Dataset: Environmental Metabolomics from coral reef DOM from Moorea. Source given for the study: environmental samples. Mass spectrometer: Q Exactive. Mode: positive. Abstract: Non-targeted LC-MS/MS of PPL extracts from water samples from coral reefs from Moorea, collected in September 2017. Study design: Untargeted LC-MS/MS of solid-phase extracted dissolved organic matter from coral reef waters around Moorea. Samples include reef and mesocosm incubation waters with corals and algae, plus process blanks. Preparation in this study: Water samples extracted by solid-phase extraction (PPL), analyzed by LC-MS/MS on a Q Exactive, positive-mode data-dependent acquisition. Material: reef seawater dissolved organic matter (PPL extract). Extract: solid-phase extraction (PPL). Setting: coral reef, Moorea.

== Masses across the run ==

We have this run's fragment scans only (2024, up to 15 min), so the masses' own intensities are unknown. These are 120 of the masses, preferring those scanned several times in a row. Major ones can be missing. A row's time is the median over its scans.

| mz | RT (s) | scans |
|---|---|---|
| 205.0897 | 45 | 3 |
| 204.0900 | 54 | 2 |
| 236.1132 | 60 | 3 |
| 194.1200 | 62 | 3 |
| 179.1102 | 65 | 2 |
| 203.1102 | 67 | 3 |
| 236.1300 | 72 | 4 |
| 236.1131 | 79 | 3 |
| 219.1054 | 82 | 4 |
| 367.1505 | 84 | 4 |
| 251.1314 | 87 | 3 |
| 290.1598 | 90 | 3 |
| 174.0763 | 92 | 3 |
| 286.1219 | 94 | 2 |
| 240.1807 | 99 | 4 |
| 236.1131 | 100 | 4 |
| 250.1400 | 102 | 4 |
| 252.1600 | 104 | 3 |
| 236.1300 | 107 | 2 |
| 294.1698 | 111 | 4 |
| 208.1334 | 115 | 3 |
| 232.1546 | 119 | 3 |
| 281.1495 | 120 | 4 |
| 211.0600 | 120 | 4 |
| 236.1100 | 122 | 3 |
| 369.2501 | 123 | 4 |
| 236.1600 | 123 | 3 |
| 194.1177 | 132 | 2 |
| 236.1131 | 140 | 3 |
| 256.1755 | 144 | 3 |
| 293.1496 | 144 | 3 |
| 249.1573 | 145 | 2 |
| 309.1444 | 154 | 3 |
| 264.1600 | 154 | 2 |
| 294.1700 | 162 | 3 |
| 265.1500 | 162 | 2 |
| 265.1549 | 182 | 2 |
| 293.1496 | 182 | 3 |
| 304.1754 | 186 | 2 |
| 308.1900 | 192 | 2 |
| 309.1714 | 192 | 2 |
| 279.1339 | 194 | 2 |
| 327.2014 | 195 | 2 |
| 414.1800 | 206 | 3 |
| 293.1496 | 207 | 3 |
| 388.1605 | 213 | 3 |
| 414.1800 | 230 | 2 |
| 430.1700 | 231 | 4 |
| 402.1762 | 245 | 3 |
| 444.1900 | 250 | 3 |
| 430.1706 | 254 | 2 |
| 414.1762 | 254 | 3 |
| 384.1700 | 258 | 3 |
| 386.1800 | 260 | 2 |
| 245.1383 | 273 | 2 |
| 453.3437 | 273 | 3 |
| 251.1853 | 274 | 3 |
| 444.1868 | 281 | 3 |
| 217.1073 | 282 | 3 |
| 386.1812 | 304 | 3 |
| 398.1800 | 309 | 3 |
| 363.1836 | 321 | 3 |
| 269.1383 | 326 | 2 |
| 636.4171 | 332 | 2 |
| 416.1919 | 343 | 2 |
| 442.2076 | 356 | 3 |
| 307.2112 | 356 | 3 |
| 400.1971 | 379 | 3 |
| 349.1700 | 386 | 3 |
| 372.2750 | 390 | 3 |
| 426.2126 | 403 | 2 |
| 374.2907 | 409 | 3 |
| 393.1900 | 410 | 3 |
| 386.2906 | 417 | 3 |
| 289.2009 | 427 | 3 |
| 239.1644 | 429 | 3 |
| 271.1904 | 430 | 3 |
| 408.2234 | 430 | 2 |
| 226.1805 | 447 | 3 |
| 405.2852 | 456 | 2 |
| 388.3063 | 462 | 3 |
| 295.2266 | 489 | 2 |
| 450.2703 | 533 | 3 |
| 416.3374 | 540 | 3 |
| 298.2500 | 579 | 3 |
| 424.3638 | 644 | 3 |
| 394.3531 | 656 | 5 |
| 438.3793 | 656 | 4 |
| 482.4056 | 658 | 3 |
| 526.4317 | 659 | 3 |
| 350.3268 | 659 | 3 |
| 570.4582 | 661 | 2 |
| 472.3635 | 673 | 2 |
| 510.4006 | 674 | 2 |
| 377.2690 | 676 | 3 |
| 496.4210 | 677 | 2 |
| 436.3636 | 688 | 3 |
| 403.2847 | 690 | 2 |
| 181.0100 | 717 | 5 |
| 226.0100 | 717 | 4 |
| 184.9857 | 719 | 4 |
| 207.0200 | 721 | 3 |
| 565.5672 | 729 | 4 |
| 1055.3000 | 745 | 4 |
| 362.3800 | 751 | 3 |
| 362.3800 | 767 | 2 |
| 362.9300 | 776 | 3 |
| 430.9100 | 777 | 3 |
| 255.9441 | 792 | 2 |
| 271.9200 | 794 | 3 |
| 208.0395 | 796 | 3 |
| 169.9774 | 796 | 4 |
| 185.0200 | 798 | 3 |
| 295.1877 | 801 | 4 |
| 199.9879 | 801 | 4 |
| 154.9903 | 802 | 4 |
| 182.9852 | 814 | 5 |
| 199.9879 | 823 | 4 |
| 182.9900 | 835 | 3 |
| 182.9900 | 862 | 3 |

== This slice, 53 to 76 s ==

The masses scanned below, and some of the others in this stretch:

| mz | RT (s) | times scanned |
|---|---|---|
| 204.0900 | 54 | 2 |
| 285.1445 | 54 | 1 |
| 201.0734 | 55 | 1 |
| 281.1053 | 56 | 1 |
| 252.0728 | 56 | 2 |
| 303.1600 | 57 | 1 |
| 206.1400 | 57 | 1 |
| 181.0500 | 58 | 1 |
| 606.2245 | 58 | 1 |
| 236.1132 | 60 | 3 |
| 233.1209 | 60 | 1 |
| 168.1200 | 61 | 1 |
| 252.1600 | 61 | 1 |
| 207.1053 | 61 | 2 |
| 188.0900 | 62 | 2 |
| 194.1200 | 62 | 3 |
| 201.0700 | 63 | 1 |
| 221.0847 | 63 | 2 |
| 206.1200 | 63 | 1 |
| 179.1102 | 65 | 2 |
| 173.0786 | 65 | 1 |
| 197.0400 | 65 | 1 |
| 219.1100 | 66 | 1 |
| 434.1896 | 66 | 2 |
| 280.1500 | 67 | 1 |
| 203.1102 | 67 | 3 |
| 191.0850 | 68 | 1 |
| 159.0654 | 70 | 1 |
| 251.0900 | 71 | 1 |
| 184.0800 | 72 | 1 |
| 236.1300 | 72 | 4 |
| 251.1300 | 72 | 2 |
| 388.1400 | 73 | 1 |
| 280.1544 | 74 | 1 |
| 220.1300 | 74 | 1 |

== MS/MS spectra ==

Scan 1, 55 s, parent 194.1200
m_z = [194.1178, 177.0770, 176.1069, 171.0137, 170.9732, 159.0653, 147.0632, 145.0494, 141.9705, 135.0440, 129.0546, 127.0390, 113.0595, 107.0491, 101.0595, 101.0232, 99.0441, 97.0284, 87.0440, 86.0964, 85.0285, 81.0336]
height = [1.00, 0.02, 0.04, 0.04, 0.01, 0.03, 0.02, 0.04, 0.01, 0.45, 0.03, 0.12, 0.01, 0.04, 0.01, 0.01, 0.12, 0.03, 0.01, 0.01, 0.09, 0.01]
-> Composition C11H16NO2+; not identified further. Confidence 0.91.
Annotated peaks:
  85.0285 = C4H5O2+ loss of C7H11N
  97.0284 = C5H5O2+ loss of C6H11N
  99.0441 = C5H7O2+ loss of C6H9N
  107.0491 = C7H7O+ loss of C4H9NO
  135.0440 = C8H7O2+ loss of C3H9N
  176.1069 = C11H14NO+ loss of H2O
  194.1178 = precursor

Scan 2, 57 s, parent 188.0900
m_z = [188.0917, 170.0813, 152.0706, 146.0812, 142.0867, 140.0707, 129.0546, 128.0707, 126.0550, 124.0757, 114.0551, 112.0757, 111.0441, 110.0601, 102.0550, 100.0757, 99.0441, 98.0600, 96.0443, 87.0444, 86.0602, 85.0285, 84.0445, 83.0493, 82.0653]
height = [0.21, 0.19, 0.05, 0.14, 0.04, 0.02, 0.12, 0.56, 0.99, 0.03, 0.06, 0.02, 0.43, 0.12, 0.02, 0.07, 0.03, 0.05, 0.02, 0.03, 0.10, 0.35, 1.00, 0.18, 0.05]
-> Ion C8H14NO4+, likely [M+H]+ of C8H13NO4; structure open. Confidence 0.83.
Annotated peaks:
  82.0653 = C5H8N+ loss of C3H6O4
  83.0493 = C5H7O+ loss of C3H7NO3
  84.0445 = C4H6NO+ loss of C4H8O3
  85.0285 = C4H5O2+ loss of C4H9NO2
  86.0602 = C4H8NO+ loss of C4H6O3
  98.0600 = C5H8NO+ loss of C3H6O3
  100.0757 = C5H10NO+ loss of C3H4O3
  110.0601 = C6H8NO+ loss of C2H6O3
  111.0441 = C6H7O2+ loss of C2H7NO2
  114.0551 = C5H8NO2+ loss of C3H6O2
  126.0550 = C6H8NO2+ loss of C2H6O2
  128.0707 = C6H10NO2+ loss of C2H4O2
  129.0546 = C6H9O3+ loss of C2H5NO
  142.0867 = C7H12NO2+ loss of CH2O2
  146.0812 = C6H12NO3+ loss of C2H2O
  152.0706 = C8H10NO2+ loss of 2 H2O
  170.0813 = C8H12NO3+ loss of H2O
  188.0917 = precursor

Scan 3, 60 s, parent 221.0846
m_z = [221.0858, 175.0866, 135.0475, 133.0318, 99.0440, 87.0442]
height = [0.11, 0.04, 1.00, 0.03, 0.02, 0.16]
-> Ion C9H17O4S+, likely [M+H]+ of C9H16O4S; structure open. A better scan would help confirm this. Confidence 0.71.
Annotated peaks:
  87.0442 = C4H7O2+ loss of C5H10O2S
  135.0475 = C5H11O2S+ loss of C4H6O2
  221.0858 = precursor

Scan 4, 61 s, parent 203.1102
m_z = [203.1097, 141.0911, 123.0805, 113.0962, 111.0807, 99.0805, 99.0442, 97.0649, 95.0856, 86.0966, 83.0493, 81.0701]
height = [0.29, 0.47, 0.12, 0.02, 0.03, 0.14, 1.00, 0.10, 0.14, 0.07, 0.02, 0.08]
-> Best ion formula, uncertain: C10H19O2S+. Confidence 0.82.
Annotated peaks:
  81.0701 = C6H9+ loss of C4H10O2S
  95.0856 = C7H11+ loss of C3H8O2S
  97.0649 = C6H9O+ loss of C4H10OS
  99.0442 = C5H7O2+ loss of C5H12S
  99.0805 = C6H11O+ loss of C4H8OS
  123.0805 = C8H11O+
  141.0911 = C8H13O2+ loss of C2H6S
  203.1097 = precursor

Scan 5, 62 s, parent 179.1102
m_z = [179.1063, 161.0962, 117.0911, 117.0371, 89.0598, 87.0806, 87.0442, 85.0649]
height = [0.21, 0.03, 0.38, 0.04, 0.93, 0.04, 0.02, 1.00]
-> Best formula C8H18O2S as [M+H]+; not identified further.
Annotated peaks:
  85.0649 = C5H9O+
  117.0911 = C6H13O2+ loss of C2H6S

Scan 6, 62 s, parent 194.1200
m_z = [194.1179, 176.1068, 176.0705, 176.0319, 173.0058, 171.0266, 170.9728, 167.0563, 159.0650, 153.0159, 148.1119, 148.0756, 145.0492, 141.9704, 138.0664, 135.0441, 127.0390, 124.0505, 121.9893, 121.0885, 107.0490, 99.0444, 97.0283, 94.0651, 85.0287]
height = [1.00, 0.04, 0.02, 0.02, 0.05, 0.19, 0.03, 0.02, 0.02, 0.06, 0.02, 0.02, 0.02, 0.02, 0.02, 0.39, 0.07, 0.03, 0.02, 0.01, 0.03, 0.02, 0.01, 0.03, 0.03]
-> Ion C11H16NO2+, likely [M+H]+ of C11H15NO2; structure open. Confidence 0.83.
Annotated peaks:
  85.0287 = C4H5O2+ loss of C7H11N
  94.0651 = C6H8N+ loss of C5H8O2
  99.0444 = C5H7O2+ loss of C6H9N
  107.0490 = C7H7O+ loss of C4H9NO
  135.0441 = C8H7O2+ loss of C3H9N
  148.0756 = C9H10NO+ loss of C2H6O
  148.1119 = C10H14N+ loss of CH2O2
  176.1068 = C11H14NO+ loss of H2O
  194.1179 = precursor

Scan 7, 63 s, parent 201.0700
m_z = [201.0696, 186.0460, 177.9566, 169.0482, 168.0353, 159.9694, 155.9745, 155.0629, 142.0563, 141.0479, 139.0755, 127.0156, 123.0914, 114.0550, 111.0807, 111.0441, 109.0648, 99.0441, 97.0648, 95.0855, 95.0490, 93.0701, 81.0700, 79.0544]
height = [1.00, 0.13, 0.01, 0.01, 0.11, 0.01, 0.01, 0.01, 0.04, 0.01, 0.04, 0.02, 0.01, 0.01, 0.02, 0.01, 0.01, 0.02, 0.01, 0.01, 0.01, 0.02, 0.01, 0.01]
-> Ion C8H13N2O2S+, likely [M+H]+ of C8H12N2O2S; structure open. Confidence 0.84.
Annotated peaks:
  79.0544 = C6H7+ loss of C2H6N2O2S
  81.0700 = C6H9+ loss of C2H4N2O2S
  93.0701 = C7H9+ loss of CH4N2O2S
  95.0490 = C6H7O+ loss of C2H6N2OS
  95.0855 = C7H11+ loss of CH2N2O2S
  97.0648 = C6H9O+ loss of C2H4N2OS
  99.0441 = C5H7O2+ loss of C3H6N2S
  109.0648 = C7H9O+ loss of CH4N2OS
  111.0441 = C6H7O2+ loss of C2H6N2S
  111.0807 = C7H11O+ loss of CH2N2OS
  114.0550 = C5H8NO2+ loss of C3H5NS
  123.0914 = C7H11N2+ loss of CH2O2S
  139.0755 = C8H11O2+ loss of H2N2S
  141.0479 = C6H9N2S+ loss of C2H4O2
  155.0629 = C7H11N2S+ loss of CH2O2
  168.0353 = C7H8N2OS+•
  186.0460 = C7H10N2O2S+•
  201.0696 = precursor

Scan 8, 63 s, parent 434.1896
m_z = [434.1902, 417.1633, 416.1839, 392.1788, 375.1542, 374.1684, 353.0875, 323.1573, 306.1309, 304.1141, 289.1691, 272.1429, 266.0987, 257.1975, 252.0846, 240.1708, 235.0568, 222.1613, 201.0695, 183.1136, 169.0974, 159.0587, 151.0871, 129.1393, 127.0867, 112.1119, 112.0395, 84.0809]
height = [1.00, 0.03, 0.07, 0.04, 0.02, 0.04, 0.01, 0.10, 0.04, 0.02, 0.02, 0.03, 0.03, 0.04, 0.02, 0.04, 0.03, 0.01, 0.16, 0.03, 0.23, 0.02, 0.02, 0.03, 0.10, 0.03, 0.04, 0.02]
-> Ion C17H32N5O4S2+, likely [M+H]+ of C17H31N5O4S2; structure open. Confidence 0.85.
Annotated peaks:
  84.0809 = C5H10N+
  112.0395 = C5H6NO2+
  112.1119 = C7H14N+
  127.0867 = C6H11N2O+
  129.1393 = C7H17N2+
  151.0871 = C8H11N2O+
  159.0587 = C6H11N2OS+
  169.0974 = C8H13N2O2+
  183.1136 = C9H15N2O2+
  240.1708 = C12H22N3O2+ loss of C5H10N2O2S2
  257.1975 = C12H25N4O2+ loss of C5H7NO2S2
  266.0987 = C9H20N3O2S2+ loss of C8H12N2O2
  272.1429 = C12H22N3O2S+ loss of C5H10N2O2S
  289.1691 = C12H25N4O2S+ loss of C5H7NO2S
  304.1141 = C12H22N3O2S2+ loss of C5H10N2O2
  306.1309 = C12H24N3O2S2+ loss of C5H8N2O2
  323.1573 = C12H27N4O2S2+ loss of C5H5NO2
  374.1684 = C15H28N5O2S2+ loss of C2H4O2
  392.1788 = C15H30N5O3S2+ loss of C2H2O
  417.1633 = C17H29N4O4S2+ loss of NH3
  434.1902 = precursor

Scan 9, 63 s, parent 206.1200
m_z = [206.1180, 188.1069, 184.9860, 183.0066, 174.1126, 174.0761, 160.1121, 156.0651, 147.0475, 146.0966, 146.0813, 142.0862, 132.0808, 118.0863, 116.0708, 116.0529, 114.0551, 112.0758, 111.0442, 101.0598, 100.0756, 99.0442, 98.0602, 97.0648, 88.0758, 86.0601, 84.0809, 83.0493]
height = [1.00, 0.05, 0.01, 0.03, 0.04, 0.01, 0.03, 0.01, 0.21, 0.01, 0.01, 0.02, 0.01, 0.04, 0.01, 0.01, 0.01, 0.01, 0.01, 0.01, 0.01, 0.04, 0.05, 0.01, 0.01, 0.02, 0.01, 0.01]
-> Ion C12H16NO2+, likely [M+H]+ of C12H15NO2; structure open.

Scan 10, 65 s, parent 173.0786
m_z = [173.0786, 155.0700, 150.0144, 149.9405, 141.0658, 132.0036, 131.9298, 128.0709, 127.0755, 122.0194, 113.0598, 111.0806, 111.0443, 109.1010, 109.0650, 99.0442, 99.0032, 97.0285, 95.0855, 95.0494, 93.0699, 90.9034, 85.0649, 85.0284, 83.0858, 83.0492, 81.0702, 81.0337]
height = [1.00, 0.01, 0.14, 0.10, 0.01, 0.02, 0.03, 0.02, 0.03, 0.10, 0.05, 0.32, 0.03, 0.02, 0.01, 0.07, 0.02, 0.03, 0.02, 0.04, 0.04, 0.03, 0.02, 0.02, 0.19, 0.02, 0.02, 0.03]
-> Best ion formula, uncertain: C6H14NaO4+. A better scan would help confirm this.

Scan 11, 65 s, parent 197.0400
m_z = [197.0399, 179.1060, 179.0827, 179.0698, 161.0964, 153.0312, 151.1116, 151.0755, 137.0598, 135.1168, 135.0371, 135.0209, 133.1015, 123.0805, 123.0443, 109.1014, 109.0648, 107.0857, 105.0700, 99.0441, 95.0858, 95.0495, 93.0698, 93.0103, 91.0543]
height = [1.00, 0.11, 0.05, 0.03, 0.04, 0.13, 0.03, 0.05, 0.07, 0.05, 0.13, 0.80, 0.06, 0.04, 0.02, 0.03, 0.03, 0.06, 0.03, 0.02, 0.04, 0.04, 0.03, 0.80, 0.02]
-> Fragments with one fitting formula: 95.0495 C6H7O+.

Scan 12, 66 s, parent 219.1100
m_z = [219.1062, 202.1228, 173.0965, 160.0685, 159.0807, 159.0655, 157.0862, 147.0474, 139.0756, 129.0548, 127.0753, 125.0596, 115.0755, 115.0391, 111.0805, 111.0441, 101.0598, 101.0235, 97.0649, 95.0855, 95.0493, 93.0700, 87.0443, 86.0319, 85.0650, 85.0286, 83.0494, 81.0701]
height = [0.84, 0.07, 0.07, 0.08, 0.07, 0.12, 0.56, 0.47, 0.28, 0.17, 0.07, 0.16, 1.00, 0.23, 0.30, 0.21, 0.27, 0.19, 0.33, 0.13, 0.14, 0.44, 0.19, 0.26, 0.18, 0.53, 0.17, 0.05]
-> Fragments with one fitting formula: 159.0655 C7H11O4+, 157.0862 C8H13O3+, 139.0756 C8H11O2+, 127.0753 C7H11O2+, 125.0596 C7H9O2+, 115.0755 C6H11O2+, 111.0805 C7H11O+, 111.0441 C6H7O2+, 101.0598 C5H9O2+, 97.0649 C6H9O+, 95.0855 C7H11+, 95.0493 C6H7O+, 93.0700 C7H9+, 87.0443 C4H7O2+, 85.0650 C5H9O+, 85.0286 C4H5O2+, 83.0494 C5H7O+, 81.0701 C6H9+.

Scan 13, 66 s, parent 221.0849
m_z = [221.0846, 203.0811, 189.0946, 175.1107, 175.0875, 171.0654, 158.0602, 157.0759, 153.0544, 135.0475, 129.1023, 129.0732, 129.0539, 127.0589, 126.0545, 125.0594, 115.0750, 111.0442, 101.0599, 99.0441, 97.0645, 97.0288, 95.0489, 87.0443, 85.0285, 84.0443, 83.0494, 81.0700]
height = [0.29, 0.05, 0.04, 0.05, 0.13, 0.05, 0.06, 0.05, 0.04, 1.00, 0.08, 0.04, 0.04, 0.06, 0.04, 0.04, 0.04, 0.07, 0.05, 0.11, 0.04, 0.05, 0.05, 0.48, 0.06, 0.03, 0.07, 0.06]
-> Best ion formula, uncertain: C9H17O4S+. A better scan would help confirm this. Confidence 0.67.
Annotated peaks:
  81.0700 = C6H9+ loss of C3H8O4S
  83.0494 = C5H7O+ loss of C4H10O3S
  85.0285 = C4H5O2+ loss of C5H12O2S
  87.0443 = C4H7O2+ loss of C5H10O2S
  95.0489 = C6H7O+
  97.0288 = C5H5O2+
  97.0645 = C6H9O+ loss of C3H8O3S
  99.0441 = C5H7O2+ loss of C4H10O2S
  101.0599 = C5H9O2+ loss of C4H8O2S
  111.0442 = C6H7O2+
  115.0750 = C6H11O2+ loss of C3H6O2S
  129.0732 = C7H13S+ loss of C2H4O4
  135.0475 = C5H11O2S+ loss of C4H6O2
  171.0654 = C8H11O4+
  221.0846 = precursor

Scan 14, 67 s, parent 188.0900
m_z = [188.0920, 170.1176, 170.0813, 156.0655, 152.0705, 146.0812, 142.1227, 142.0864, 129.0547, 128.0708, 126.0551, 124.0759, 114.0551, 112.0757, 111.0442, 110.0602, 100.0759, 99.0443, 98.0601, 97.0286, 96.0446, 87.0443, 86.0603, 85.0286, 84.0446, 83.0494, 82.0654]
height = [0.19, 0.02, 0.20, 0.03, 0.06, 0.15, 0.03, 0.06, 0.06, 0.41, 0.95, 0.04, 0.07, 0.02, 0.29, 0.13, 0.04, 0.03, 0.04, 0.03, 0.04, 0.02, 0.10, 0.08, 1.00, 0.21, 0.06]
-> Ion C8H14NO4+, likely [M+H]+ of C8H13NO4; structure open. Confidence 0.83.
Annotated peaks:
  82.0654 = C5H8N+ loss of C3H6O4
  83.0494 = C5H7O+ loss of C3H7NO3
  84.0446 = C4H6NO+ loss of C4H8O3
  85.0286 = C4H5O2+ loss of C4H9NO2
  86.0603 = C4H8NO+ loss of C4H6O3
  100.0759 = C5H10NO+ loss of C3H4O3
  110.0602 = C6H8NO+ loss of C2H6O3
  111.0442 = C6H7O2+ loss of C2H7NO2
  114.0551 = C5H8NO2+ loss of C3H6O2
  126.0551 = C6H8NO2+ loss of C2H6O2
  128.0708 = C6H10NO2+ loss of C2H4O2
  129.0547 = C6H9O3+ loss of C2H5NO
  142.0864 = C7H12NO2+ loss of CH2O2
  146.0812 = C6H12NO3+ loss of C2H2O
  152.0705 = C8H10NO2+ loss of 2 H2O
  170.0813 = C8H12NO3+ loss of H2O
  188.0920 = precursor

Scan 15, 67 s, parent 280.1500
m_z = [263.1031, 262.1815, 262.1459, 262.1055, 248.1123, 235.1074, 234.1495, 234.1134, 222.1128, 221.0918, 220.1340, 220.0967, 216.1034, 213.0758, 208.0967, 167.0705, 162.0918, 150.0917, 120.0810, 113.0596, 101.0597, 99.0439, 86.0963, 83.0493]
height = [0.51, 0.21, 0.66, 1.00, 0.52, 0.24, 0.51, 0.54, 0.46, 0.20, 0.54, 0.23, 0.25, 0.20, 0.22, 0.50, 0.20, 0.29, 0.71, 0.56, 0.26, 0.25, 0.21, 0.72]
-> Fragments with one fitting formula: 150.0917 C9H12NO+, 120.0810 C8H10N+, 113.0596 C6H9O2+, 101.0597 C5H9O2+, 99.0439 C5H7O2+, 86.0963 C5H12N+, 83.0493 C5H7O+. Possible markers: 120.0810 (phenylalanine immonium), 86.0963 (leucine or isoleucine immonium).

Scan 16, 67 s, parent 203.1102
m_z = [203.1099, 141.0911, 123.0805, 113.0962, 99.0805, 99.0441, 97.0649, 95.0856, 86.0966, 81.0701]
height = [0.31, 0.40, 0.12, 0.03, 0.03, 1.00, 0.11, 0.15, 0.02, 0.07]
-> Best ion formula, uncertain: C10H19O2S+. Confidence 0.82.
Annotated peaks:
  81.0701 = C6H9+ loss of C4H10O2S
  95.0856 = C7H11+ loss of C3H8O2S
  97.0649 = C6H9O+ loss of C4H10OS
  99.0441 = C5H7O2+ loss of C5H12S
  123.0805 = C8H11O+
  141.0911 = C8H13O2+ loss of C2H6S
  203.1099 = precursor

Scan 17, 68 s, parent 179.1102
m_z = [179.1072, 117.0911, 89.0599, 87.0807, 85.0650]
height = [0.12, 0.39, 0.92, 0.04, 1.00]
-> C8H19O2S+ fits the precursor's mass; [M+H]+ of C8H18O2S. Structure not assigned.
Annotated peaks:
  85.0650 = C5H9O+
  117.0911 = C6H13O2+ loss of C2H6S

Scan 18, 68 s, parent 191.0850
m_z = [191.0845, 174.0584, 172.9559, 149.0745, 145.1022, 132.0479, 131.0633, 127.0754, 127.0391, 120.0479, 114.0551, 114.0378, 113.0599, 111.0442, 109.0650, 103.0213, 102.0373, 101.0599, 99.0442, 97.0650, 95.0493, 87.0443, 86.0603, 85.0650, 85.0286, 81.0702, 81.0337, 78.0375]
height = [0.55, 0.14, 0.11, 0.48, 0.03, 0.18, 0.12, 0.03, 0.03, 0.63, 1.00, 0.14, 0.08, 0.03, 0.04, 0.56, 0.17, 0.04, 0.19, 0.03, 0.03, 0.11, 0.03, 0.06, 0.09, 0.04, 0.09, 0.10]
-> Ion C7H15N2O2S+, likely [M+H]+ of C7H14N2O2S; structure open. Confidence 0.88.
Annotated peaks:
  78.0375 = C2H8NS+ loss of C5H7NO2
  81.0337 = C5H5O+
  81.0702 = C6H9+ loss of CH6N2O2S
  85.0286 = C4H5O2+ loss of C3H10N2S
  85.0650 = C5H9O+ loss of C2H6N2OS
  87.0443 = C4H7O2+ loss of C3H8N2S
  99.0442 = C5H7O2+ loss of C2H8N2S
  101.0599 = C5H9O2+ loss of C2H6N2S
  102.0373 = C4H8NS+ loss of C3H7NO2
  103.0213 = C4H7OS+ loss of C3H8N2O
  113.0599 = C6H9O2+ loss of CH6N2S
  114.0378 = C5H8NS+ loss of C2H7NO2
  114.0551 = C5H8NO2+ loss of C2H7NS
  120.0479 = C4H10NOS+ loss of C3H5NO
  131.0633 = C5H11N2S+ loss of C2H4O2
  132.0479 = C5H10NOS+ loss of C2H5NO
  149.0745 = C5H13N2OS+ loss of C2H2O
  174.0584 = C7H12NO2S+ loss of NH3
  191.0845 = precursor
Ranked candidates for C7H14N2O2S [M+H]+:
  0.28 S-[2-(3-aminopropanoylamino)ethyl] ethanethioate, CC(=O)SCCNC(=O)CCN
  0.04 CC(=O)NCCC(=O)SCCN (in silico)
  0.68 something else

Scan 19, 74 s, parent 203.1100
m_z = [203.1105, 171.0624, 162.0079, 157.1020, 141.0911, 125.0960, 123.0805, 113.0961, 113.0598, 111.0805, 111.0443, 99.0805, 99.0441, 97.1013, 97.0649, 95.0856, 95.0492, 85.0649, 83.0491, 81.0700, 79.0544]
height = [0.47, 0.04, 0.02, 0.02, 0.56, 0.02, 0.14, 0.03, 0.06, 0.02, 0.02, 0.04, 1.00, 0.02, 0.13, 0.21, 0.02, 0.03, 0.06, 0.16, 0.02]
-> Best ion formula, uncertain: C10H19O2S+. Confidence 0.82.
Annotated peaks:
  81.0700 = C6H9+ loss of C4H10O2S
  83.0491 = C5H7O+ loss of C5H12OS
  95.0856 = C7H11+ loss of C3H8O2S
  97.0649 = C6H9O+ loss of C4H10OS
  99.0441 = C5H7O2+ loss of C5H12S
  99.0805 = C6H11O+ loss of C4H8OS
  113.0598 = C6H9O2+ loss of C4H10S
  123.0805 = C8H11O+
  141.0911 = C8H13O2+ loss of C2H6S
  203.1105 = precursor

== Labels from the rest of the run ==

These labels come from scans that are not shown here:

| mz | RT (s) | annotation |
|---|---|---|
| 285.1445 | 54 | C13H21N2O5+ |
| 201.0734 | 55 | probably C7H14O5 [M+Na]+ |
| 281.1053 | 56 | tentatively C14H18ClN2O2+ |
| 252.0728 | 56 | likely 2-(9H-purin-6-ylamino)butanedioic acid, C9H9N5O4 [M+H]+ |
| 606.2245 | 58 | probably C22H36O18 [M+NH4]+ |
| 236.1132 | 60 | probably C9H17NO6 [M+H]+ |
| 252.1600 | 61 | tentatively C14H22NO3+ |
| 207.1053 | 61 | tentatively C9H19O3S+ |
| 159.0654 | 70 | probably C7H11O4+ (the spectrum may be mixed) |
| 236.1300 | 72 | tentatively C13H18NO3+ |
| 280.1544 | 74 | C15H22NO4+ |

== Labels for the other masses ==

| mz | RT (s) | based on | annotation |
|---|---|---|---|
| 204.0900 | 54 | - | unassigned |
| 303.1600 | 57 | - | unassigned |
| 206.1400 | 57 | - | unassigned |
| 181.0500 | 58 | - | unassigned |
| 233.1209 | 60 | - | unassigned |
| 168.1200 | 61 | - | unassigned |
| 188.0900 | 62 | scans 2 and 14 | probably C8H13NO4 [M+H]+ |
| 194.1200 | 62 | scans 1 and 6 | probably C11H15NO2 [M+H]+ |
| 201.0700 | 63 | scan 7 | probably C8H12N2O2S [M+H]+ |
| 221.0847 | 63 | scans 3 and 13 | probably C9H16O4S [M+H]+ |
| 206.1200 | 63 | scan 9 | probably C12H15NO2 [M+H]+ |
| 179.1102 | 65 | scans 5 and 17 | probably C8H18O2S [M+H]+ |
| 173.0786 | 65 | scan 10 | tentatively C6H14NaO4+ |
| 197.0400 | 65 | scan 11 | unassigned |
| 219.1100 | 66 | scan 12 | unassigned |
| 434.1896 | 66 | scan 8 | probably C17H31N5O4S2 [M+H]+ |
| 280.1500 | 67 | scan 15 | unassigned |
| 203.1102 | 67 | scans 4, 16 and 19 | tentatively C10H19O2S+ |
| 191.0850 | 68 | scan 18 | probably C7H14N2O2S [M+H]+ |
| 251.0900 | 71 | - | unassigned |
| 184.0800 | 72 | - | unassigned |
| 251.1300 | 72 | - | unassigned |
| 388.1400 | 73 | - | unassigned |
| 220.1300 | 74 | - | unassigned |